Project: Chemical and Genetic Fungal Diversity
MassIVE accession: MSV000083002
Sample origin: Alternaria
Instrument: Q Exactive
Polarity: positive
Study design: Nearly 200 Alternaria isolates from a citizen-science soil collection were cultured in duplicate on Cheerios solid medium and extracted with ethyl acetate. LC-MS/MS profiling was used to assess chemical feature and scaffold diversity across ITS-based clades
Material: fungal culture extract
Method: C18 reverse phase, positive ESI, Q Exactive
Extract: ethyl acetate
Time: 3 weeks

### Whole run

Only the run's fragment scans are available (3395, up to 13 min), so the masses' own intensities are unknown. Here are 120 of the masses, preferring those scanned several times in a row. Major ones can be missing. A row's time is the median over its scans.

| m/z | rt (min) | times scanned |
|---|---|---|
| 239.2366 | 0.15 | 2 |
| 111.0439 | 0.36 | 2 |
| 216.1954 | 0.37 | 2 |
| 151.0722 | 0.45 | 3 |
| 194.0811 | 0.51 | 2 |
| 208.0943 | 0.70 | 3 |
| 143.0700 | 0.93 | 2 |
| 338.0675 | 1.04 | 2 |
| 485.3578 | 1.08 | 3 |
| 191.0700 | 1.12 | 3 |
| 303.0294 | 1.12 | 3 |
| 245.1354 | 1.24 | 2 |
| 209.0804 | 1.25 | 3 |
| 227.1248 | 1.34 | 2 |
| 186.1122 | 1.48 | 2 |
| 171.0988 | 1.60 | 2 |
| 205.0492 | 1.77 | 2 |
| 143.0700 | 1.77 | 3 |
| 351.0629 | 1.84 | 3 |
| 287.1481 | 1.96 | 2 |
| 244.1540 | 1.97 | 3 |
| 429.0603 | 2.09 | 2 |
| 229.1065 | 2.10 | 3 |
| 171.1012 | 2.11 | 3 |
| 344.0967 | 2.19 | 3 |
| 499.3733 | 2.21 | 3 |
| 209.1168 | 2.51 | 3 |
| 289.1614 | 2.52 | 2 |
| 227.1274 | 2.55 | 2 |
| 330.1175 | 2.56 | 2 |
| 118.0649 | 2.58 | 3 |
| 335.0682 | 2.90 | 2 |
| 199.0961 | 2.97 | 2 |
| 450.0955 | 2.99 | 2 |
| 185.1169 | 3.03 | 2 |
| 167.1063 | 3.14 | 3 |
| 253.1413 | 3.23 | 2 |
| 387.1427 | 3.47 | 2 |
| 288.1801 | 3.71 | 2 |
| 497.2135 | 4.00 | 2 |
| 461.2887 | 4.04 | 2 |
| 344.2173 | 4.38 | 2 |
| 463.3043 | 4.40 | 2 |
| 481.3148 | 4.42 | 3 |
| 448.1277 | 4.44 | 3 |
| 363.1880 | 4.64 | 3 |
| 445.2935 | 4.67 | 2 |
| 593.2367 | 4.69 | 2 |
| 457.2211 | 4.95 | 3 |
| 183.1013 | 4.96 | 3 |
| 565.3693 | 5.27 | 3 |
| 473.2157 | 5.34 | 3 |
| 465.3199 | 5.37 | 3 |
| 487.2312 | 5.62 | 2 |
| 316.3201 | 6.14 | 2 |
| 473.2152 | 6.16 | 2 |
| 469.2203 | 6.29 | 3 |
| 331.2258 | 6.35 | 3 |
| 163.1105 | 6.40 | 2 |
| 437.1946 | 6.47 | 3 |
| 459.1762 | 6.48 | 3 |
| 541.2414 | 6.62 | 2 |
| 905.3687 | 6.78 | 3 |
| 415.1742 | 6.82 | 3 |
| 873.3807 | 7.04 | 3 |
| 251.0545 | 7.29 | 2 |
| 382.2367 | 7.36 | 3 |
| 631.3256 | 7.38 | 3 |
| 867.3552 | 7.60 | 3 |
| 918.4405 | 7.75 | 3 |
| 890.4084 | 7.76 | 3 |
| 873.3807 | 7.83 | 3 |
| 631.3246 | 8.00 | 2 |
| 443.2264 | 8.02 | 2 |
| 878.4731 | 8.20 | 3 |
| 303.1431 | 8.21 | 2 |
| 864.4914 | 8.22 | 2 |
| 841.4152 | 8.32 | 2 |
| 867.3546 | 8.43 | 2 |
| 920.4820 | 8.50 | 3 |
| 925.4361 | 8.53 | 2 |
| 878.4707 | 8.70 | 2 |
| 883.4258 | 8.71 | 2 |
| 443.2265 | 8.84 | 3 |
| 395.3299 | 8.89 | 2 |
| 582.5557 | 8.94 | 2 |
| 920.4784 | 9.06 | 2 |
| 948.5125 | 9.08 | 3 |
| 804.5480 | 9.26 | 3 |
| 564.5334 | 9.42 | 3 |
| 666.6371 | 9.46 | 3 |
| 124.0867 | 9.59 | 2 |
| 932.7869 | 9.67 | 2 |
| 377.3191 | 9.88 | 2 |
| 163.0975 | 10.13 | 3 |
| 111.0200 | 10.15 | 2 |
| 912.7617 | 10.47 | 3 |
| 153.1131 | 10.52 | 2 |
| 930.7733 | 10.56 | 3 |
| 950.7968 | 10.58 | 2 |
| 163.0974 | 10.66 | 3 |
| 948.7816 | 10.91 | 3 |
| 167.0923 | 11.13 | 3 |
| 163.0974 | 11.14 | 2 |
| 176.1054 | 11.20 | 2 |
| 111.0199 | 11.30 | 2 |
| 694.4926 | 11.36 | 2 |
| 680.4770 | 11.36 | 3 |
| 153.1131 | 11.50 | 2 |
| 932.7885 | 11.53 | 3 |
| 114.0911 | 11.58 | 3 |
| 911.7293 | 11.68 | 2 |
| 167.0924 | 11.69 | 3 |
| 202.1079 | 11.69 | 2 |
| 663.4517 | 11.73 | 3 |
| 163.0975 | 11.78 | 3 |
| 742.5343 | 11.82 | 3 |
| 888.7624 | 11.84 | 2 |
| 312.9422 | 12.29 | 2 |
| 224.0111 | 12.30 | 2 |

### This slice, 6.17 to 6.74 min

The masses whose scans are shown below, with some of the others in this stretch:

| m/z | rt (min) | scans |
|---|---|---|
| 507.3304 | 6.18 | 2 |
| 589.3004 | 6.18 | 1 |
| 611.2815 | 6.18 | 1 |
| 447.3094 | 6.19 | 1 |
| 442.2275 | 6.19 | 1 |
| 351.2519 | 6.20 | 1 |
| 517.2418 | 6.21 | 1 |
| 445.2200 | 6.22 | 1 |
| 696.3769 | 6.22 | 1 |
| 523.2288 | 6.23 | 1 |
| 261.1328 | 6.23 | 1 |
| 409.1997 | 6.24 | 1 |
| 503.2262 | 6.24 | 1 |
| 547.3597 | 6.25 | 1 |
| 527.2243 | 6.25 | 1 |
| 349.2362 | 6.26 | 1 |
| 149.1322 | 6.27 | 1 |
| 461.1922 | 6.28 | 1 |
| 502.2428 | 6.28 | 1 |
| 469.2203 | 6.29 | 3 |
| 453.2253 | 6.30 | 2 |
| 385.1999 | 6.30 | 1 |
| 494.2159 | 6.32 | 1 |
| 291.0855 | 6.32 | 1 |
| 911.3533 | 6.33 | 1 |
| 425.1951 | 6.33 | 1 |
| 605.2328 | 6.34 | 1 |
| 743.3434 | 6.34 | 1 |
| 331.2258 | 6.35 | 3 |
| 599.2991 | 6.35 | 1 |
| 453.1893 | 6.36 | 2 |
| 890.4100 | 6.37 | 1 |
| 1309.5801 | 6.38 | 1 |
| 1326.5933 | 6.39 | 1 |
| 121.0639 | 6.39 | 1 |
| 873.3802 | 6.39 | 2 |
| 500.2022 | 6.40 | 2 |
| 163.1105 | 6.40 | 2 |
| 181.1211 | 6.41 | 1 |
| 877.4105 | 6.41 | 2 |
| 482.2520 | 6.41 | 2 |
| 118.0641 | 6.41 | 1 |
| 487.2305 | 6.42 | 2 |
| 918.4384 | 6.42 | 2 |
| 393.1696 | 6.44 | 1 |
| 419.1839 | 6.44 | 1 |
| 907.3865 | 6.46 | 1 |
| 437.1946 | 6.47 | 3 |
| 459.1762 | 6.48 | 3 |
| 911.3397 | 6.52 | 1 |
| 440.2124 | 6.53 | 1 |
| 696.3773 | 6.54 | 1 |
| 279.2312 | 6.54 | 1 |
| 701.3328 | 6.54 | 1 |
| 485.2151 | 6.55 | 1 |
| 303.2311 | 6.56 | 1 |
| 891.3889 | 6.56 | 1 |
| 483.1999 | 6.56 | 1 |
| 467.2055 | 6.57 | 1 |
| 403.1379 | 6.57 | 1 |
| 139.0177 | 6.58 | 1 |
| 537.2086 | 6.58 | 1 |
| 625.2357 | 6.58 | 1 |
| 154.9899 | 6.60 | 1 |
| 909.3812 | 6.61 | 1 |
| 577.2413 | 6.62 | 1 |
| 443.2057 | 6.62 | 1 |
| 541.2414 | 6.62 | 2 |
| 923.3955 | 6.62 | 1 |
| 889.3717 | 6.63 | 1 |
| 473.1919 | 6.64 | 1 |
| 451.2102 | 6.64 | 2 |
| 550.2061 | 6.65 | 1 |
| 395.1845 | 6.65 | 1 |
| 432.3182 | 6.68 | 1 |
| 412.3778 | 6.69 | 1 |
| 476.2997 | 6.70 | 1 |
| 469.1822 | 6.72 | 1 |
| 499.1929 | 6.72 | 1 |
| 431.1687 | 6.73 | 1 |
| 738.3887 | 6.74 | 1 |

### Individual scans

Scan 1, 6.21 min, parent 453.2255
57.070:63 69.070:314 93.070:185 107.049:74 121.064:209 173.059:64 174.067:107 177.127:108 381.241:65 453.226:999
Ion C27H33O6+, likely [M+H]+ of C27H32O6; structure open.
Fragment ions: 453.226 = C27H33O6+ precursor; 381.241 = C25H33O3+ (loss of C2O3); 177.127 = C12H17O+; 174.067 = C11H10O2+•; 173.059 = C11H9O2+; 121.064 = C8H9O+; 107.049 = C7H7O+; 93.070 = C7H9+; 69.070 = C5H9+; 57.070 = C4H9+
Candidates for C27H32O6 [M+H]+, with the chance of each: CCCCCC=CC=CC=CC(=O)C1C(=O)OC2(C)C(=O)C=C3C=C(CC(C)O)OC=C3C12 17%; CCC(C)C=C(C)C=CC=CC(=O)C1C(=O)OC2(C)C(=O)C=C3C=C(CC(C)O)OC=C3C12 (in silico) 5%; not listed 78%

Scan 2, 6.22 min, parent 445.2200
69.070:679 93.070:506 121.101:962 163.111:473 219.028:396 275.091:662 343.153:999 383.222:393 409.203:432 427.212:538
The ion is C25H33O7+.
Fragment ions: 427.212 = C25H31O6+ (loss of H2O); 383.222 = C24H31O4+ (loss of CH2O3); 343.153 = C20H23O5+; 275.091 = C15H15O5+; 219.028 = C11H7O5+; 163.111 = C11H15O+; 93.070 = C7H9+; 69.070 = C5H9+

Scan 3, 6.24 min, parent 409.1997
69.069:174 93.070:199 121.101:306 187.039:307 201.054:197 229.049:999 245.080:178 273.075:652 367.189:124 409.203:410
The ion is C25H29O5+.
Fragment ions: 409.203 = C25H29O5+ precursor; 367.189 = C23H27O4+ (loss of C2H2O); 273.075 = C15H13O5+; 245.080 = C14H13O4+; 229.049 = C13H9O4+; 201.054 = C12H9O3+; 187.039 = C11H7O3+; 93.070 = C7H9+; 69.069 = C5H9+

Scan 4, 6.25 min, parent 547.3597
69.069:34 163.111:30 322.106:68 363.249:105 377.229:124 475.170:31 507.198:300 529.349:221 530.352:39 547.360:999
Ion C30H52NaO7+, likely [M+Na]+ of C30H52O7; structure open.
Fragment ions: 547.360 = C30H52NaO7+ precursor; 529.349 = C30H50NaO6+ (loss of H2O); 377.229 = C20H34NaO5+; 363.249 = C20H36NaO4+; 163.111 = C11H15O+; 69.069 = C5H9+

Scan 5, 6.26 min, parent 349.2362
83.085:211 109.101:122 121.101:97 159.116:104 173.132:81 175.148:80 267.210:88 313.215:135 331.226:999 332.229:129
Level 3: related to the [M+H-H2O]+ ion of aphidicolin, CC1(CO)C(O)CCC2(C)C1CCC1CC3CC12CCC3(O)CO, with +CO (+27.9949 Da). Ion formula C21H33O4+. The formula is firmer than the structure.
Fragment ions: 331.226 = C21H31O3+ (loss of H2O); 313.215 = C21H29O2+ (loss of 2 H2O); 267.210 = C20H27+; 175.148 = C13H19+; 173.132 = C13H17+; 159.116 = C12H15+; 109.101 = C8H13+

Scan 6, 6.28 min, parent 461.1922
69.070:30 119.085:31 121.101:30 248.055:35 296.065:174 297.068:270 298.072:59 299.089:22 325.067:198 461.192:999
Ion C26H30NaO6+, likely [M+Na]+ of C26H30O6; structure open.
Fragment ions: 461.192 = C26H30NaO6+ precursor; 325.067 = C16H14NaO6+; 299.089 = C15H16NaO5+; 296.065 = C15H13NaO5+•; 119.085 = C9H11+; 69.070 = C5H9+

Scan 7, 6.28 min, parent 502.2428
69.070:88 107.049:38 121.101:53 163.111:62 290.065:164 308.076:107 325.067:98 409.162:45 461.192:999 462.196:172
Ion formula probably C27H36NO8+. Another ion of the same compound would help confirm this. Some main peaks are unassigned, so the spectrum may be mixed.

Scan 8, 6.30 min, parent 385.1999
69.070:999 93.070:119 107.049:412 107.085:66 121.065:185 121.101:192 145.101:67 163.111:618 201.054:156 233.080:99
Ion formula probably C23H29O5+.
Fragment ions: 233.080 = C13H13O4+; 201.054 = C12H9O3+; 163.111 = C11H15O+; 145.101 = C11H13+; 121.065 = C8H9O+; 107.085 = C8H11+; 107.049 = C7H7O+; 93.070 = C7H9+; 69.070 = C5H9+
Candidates for C23H28O5 [M+H]+, with the chance of each: Isorotiorin, CCC(C)C=C(C)C=CC1=CC2=CC(=O)C3(C)OC(=O)C(C(C)=O)C3C2CO1 10%; CCC(C)C=C(C)C=CC1=CC2=C(CO1)C(=O)C1(C)OC(=O)C(C(C)=O)C1C2 6%; not listed 84%

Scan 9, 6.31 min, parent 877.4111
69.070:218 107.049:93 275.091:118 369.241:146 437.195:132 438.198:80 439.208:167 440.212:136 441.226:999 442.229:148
Fragments with one fitting formula: 107.049 C7H7O+, 69.070 C5H9+. No confident formula. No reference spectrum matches.

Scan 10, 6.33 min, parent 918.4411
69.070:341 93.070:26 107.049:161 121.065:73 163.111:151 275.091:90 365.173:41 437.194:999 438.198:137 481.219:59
Fragments with one fitting formula: 163.111 C11H15O+, 121.065 C8H9O+, 107.049 C7H7O+, 69.070 C5H9+. No confident formula. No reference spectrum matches.

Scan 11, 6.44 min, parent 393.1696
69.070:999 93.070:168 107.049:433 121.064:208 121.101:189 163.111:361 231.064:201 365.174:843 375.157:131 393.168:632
The ion is C24H25O5+.
Fragment ions: 393.168 = C24H25O5+ precursor; 375.157 = C24H23O4+ (loss of H2O); 365.174 = C23H25O4+ (loss of CO); 231.064 = C13H11O4+; 163.111 = C11H15O+; 121.064 = C8H9O+; 107.049 = C7H7O+; 93.070 = C7H9+; 69.070 = C5H9+

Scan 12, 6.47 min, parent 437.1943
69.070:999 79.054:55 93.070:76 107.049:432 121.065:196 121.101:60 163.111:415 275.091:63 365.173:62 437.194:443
Ion formula probably C26H29O6+.
Fragment ions: 437.194 = C26H29O6+ precursor; 365.173 = C23H25O4+ (loss of C3H4O2); 275.091 = C15H15O5+; 163.111 = C11H15O+; 121.065 = C8H9O+; 107.049 = C7H7O+; 93.070 = C7H9+; 79.054 = C6H7+; 69.070 = C5H9+

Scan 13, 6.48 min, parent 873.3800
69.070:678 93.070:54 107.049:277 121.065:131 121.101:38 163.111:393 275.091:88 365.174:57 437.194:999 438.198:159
Possibly a dimer of the ion at 437.194. Fragments with one fitting formula: 163.111 C11H15O+, 121.065 C8H9O+, 107.049 C7H7O+, 93.070 C7H9+, 69.070 C5H9+. No confident formula. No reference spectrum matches.

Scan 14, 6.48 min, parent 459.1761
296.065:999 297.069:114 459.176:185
Ion C26H28NaO6+, likely [M+Na]+ of C26H28O6; structure open.
Fragment ions: 459.176 = C26H28NaO6+ precursor; 296.065 = C15H13NaO5+•

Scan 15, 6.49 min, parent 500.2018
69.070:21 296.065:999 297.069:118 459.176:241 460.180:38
Ion formula probably C28H31NNaO6+. Another ion of the same compound would help confirm this.
Fragment ions: 459.176 = C26H28NaO6+ (loss of C2H3N); 296.065 = C15H13NaO5+•

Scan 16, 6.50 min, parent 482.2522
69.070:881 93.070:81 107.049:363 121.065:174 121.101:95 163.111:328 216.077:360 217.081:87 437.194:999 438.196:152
Ion formula probably C26H37NNaO6+. Another ion of the same compound would help confirm this.
Fragment ions: 437.194 = C24H30NaO6+ (loss of C2H7N); 216.077 = C14H11NNa+; 163.111 = C11H15O+; 121.065 = C8H9O+; 107.049 = C7H7O+; 93.070 = C7H9+; 69.070 = C5H9+

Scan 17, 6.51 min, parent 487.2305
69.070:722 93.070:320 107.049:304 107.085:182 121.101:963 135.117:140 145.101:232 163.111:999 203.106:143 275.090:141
Ion formula probably C27H35O8+.
Fragment ions: 275.090 = C15H15O5+; 203.106 = C13H15O2+; 163.111 = C11H15O+; 145.101 = C11H13+; 135.117 = C10H15+; 107.085 = C8H11+; 107.049 = C7H7O+; 93.070 = C7H9+; 69.070 = C5H9+

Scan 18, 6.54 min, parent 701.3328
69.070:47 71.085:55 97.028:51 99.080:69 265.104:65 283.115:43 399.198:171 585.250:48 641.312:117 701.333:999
Ion C32H54NaO15+, likely [M+Na]+ of C32H54O15; structure open.
Fragment ions: 701.333 = C32H54NaO15+ precursor; 641.312 = C30H50NaO13+ (loss of C2H4O2); 585.250 = C26H42NaO13+; 399.198 = C18H32NaO8+; 283.115 = C12H20NaO6+; 265.104 = C12H18NaO5+; 99.080 = C6H11O+; 97.028 = C5H5O2+; 71.085 = C5H11+; 69.070 = C5H9+

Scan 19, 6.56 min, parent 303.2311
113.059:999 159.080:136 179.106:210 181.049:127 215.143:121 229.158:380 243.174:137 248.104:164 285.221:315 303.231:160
The ion is C20H31O2+.
Fragment ions: 303.231 = C20H31O2+ precursor; 285.221 = C20H29O+ (loss of H2O); 243.174 = C17H23O+ (loss of C3H8O); 229.158 = C16H21O+ (loss of C4H10O); 215.143 = C15H19O+ (loss of C5H12O); 179.106 = C11H15O2+; 159.080 = C11H11O+; 113.059 = C6H9O2+

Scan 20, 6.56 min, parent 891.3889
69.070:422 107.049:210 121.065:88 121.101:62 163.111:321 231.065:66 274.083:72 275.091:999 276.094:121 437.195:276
Fragments with one fitting formula: 163.111 C11H15O+, 121.065 C8H9O+, 107.049 C7H7O+, 69.070 C5H9+. No confident formula. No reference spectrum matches.

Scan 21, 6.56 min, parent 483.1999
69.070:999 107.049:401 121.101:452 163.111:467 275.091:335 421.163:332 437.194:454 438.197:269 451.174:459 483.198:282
Ion formula probably C27H31O8+.
Fragment ions: 483.198 = C27H31O8+ precursor; 451.174 = C26H27O7+ (loss of CH4O); 437.194 = C26H29O6+ (loss of CH2O2); 421.163 = C25H25O6+ (loss of C2H6O2); 275.091 = C15H15O5+; 163.111 = C11H15O+; 107.049 = C7H7O+; 69.070 = C5H9+

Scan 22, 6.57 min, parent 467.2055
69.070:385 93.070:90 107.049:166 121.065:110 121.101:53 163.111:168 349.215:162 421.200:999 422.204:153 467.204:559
The ion is C27H31O7+.
Fragment ions: 467.204 = C27H31O7+ precursor; 421.200 = C26H29O5+ (loss of CH2O2); 349.215 = C24H29O2+; 163.111 = C11H15O+; 121.065 = C8H9O+; 107.049 = C7H7O+; 93.070 = C7H9+; 69.070 = C5H9+

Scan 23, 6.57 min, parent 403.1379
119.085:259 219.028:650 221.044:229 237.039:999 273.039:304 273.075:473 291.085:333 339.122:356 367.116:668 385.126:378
The ion is C21H23O8+.
Fragment ions: 385.126 = C21H21O7+ (loss of H2O); 367.116 = C21H19O6+ (loss of 2 H2O); 339.122 = C20H19O5+ (loss of CH2O2 + H2O); 291.085 = C15H15O6+; 273.075 = C15H13O5+; 273.039 = C14H9O6+; 237.039 = C11H9O6+; 221.044 = C11H9O5+; 219.028 = C11H7O5+; 119.085 = C9H11+

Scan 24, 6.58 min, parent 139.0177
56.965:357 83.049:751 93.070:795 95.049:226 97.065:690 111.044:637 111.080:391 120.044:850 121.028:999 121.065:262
Probably not a sample metabolite as such: calcium adduct ion, CaC4H7N2O+. This scan alone may not settle the call.

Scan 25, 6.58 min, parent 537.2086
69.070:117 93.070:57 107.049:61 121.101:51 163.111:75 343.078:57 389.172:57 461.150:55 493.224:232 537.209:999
Ion formula probably C28H34NaO9+. Another ion of the same compound would help confirm this.
Fragment ions: 537.209 = C28H34NaO9+ precursor; 389.172 = C23H26NaO4+; 343.078 = C16H16NaO7+; 163.111 = C11H15O+; 107.049 = C7H7O+; 93.070 = C7H9+; 69.070 = C5H9+

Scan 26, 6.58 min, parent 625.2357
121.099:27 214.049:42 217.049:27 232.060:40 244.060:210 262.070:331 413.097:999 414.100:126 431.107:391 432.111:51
Formula candidates: C30H38N2NaO11+ 0.20. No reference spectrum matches.

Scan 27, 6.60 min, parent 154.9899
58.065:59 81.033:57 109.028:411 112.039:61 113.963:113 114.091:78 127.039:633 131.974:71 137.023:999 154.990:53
Probably not a sample metabolite as such: iron adduct ion, FeC4H7N2O+. This scan alone may not settle the call.

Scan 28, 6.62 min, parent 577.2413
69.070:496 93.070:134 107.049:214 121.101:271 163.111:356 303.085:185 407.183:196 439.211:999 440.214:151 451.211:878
Fragments with one fitting formula: 163.111 C11H15O+, 107.049 C7H7O+, 93.070 C7H9+, 69.070 C5H9+. No confident formula. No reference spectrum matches.

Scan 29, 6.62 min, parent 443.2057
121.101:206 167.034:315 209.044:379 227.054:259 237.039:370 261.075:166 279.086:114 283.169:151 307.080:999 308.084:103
Ion formula probably C25H31O7+.
Fragment ions: 307.080 = C15H15O7+; 283.169 = C19H23O2+; 279.086 = C14H15O6+; 261.075 = C14H13O5+; 237.039 = C11H9O6+; 227.054 = C10H11O6+; 209.044 = C10H9O5+; 167.034 = C8H7O4+

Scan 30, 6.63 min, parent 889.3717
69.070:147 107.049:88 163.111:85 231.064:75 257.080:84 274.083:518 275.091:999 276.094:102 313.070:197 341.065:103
Fragments with one fitting formula: 163.111 C11H15O+, 107.049 C7H7O+, 69.070 C5H9+. No confident formula. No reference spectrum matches.

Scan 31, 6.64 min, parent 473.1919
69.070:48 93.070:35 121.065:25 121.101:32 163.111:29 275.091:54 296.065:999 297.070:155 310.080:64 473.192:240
Ion formula probably C27H30NaO6+. Another ion of the same compound would help confirm this.
Fragment ions: 473.192 = C27H30NaO6+ precursor; 296.065 = C15H13NaO5+•; 275.091 = C15H15O5+; 69.070 = C5H9+

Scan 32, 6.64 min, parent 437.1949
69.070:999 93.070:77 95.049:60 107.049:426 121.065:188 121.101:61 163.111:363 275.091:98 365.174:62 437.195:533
Appears at about the same time as scan 14, and together they fit one molecule, C26H28O6, as [M+Na]+ there and [M+H]+ here. The ion is then C26H29O6+.
Fragment ions: 437.195 = C26H29O6+ precursor; 365.174 = C23H25O4+ (loss of C3H4O2); 275.091 = C15H15O5+; 163.111 = C11H15O+; 121.065 = C8H9O+; 107.049 = C7H7O+; 95.049 = C6H7O+; 93.070 = C7H9+; 69.070 = C5H9+

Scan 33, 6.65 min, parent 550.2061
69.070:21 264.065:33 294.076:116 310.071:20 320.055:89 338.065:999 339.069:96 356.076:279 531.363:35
Formula candidates: C30H32NO9+ 0.74. Assuming C30H32NO9+: peaks explained: 356.076 C18H14NO7+, 338.065 C18H12NO6+, 320.055 C18H10NO5+, 294.076 C17H12NO4+. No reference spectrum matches.

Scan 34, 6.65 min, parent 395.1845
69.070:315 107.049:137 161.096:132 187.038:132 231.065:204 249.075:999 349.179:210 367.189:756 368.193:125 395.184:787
Ion formula probably C24H27O5+.
Fragment ions: 395.184 = C24H27O5+ precursor; 367.189 = C23H27O4+ (loss of CO); 349.179 = C23H25O3+ (loss of CH2O2); 249.075 = C13H13O5+; 231.065 = C13H11O4+; 187.038 = C11H7O3+; 161.096 = C11H13O+; 107.049 = C7H7O+; 69.070 = C5H9+

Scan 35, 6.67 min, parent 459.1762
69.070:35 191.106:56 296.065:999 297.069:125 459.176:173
Ion C26H28NaO6+, likely [M+Na]+ of C26H28O6; structure open.
Fragment ions: 459.176 = C26H28NaO6+ precursor; 296.065 = C15H13NaO5+•; 191.106 = C12H15O2+

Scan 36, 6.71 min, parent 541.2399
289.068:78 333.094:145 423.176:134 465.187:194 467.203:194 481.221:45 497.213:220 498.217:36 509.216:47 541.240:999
Ion C28H38NaO9+, likely [M+Na]+ of C28H38O9; structure open.
Fragment ions: 541.240 = C28H38NaO9+ precursor; 497.213 = C26H34NaO8+ (loss of C2H4O); 481.221 = C28H33O7+; 467.203 = C25H32NaO7+ (loss of C3H6O2); 465.187 = C25H30NaO7+ (loss of C3H8O2); 423.176 = C23H28NaO6+; 333.094 = C15H18NaO7+; 289.068 = C13H14NaO6+

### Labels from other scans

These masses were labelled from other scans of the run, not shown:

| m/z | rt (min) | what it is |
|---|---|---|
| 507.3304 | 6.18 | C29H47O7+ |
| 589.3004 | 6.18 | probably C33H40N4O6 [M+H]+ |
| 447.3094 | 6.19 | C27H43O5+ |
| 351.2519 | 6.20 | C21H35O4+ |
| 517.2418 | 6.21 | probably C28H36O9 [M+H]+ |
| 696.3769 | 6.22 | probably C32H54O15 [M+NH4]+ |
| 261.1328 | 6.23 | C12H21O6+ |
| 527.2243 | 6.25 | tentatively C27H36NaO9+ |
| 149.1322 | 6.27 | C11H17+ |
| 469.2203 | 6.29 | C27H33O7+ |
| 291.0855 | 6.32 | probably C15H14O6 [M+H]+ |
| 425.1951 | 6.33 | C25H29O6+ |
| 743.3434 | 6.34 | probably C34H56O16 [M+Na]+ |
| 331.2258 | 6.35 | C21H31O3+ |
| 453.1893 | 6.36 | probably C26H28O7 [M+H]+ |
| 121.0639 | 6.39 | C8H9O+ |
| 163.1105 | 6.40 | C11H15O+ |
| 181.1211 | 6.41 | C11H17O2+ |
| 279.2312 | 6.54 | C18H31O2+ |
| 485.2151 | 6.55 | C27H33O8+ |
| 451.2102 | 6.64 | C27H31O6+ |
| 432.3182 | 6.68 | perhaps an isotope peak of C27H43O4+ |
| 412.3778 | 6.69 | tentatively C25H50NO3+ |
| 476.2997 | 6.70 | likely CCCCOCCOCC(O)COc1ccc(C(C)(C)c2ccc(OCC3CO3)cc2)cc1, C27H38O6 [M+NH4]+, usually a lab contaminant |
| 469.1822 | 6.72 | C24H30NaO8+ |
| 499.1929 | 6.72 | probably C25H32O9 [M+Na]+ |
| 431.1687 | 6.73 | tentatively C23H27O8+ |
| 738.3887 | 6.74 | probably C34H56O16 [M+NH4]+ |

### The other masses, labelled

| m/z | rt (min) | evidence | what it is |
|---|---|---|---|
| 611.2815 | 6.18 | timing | probably [M+Na]+ of the molecule that gives 589.3004 (C33H40N4O6) |
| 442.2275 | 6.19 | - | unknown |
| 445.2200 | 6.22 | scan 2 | C25H33O7+ |
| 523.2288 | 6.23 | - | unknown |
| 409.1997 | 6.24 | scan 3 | C25H29O5+ |
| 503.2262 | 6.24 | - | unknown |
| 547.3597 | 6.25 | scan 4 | probably C30H52O7 [M+Na]+ |
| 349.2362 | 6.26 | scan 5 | C21H33O4+ |
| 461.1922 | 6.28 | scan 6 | probably C26H30O6 [M+Na]+ |
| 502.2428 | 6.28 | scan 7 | tentatively C27H36NO8+ (the spectrum may be mixed) |
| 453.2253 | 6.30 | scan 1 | probably C27H32O6 [M+H]+ |
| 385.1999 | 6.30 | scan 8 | tentatively C23H29O5+ |
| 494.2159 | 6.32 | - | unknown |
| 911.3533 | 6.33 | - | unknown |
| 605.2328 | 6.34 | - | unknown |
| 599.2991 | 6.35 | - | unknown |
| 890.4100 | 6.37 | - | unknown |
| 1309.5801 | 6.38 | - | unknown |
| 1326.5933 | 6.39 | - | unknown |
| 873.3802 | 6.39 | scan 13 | unknown |
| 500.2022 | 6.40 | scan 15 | tentatively C28H31NNaO6+ |
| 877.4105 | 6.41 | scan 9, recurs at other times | unknown (perhaps background, or a peak's tail) |
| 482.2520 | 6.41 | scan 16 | tentatively C26H37NNaO6+ |
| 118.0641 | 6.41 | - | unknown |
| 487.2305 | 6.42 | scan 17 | tentatively C27H35O8+ |
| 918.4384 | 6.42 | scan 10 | unknown |
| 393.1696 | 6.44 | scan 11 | C24H25O5+ |
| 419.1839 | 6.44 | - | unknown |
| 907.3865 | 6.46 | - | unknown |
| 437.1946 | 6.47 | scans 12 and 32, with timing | probably [M+H]+ of the molecule that gives 459.1762 (C26H28O6) |
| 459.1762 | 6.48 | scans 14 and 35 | probably C26H28O6 [M+Na]+ |
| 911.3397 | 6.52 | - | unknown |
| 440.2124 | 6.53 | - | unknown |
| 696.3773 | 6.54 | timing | probably [M+NH4]+ of the molecule that gives 701.3328 (C32H54O15) |
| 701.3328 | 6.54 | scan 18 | probably C32H54O15 [M+Na]+ |
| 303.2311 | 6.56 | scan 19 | C20H31O2+ |
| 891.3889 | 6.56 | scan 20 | unknown |
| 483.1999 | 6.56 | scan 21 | tentatively C27H31O8+ |
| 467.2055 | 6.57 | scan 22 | C27H31O7+ |
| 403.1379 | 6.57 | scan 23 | C21H23O8+ |
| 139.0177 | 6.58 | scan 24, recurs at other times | probably a calcium adduct ion (perhaps background, or a peak's tail) |
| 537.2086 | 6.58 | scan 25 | tentatively C28H34NaO9+ |
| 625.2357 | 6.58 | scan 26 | unknown |
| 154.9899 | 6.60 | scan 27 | probably an iron adduct ion |
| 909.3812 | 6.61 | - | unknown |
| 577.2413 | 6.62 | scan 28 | unknown |
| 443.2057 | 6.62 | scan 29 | tentatively C25H31O7+ |
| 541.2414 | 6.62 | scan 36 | probably C28H38O9 [M+Na]+ |
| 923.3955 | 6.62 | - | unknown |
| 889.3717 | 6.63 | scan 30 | unknown |
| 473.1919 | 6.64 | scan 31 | tentatively C27H30NaO6+ |
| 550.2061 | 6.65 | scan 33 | unknown |
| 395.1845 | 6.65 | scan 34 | tentatively C24H27O5+ |

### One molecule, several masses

- At 6.18 min, 2 masses probably come from one molecule, C33H40N4O6: 589.3004 [M+H]+ and 611.2815 [M+Na]+.
- At 6.48 min, 2 masses probably come from one molecule, C26H28O6: 459.1762 [M+Na]+ and 437.1946 [M+H]+.
- At 6.54 min, 2 masses probably come from one molecule, C32H54O15: 701.3328 [M+Na]+ and 696.3773 [M+NH4]+.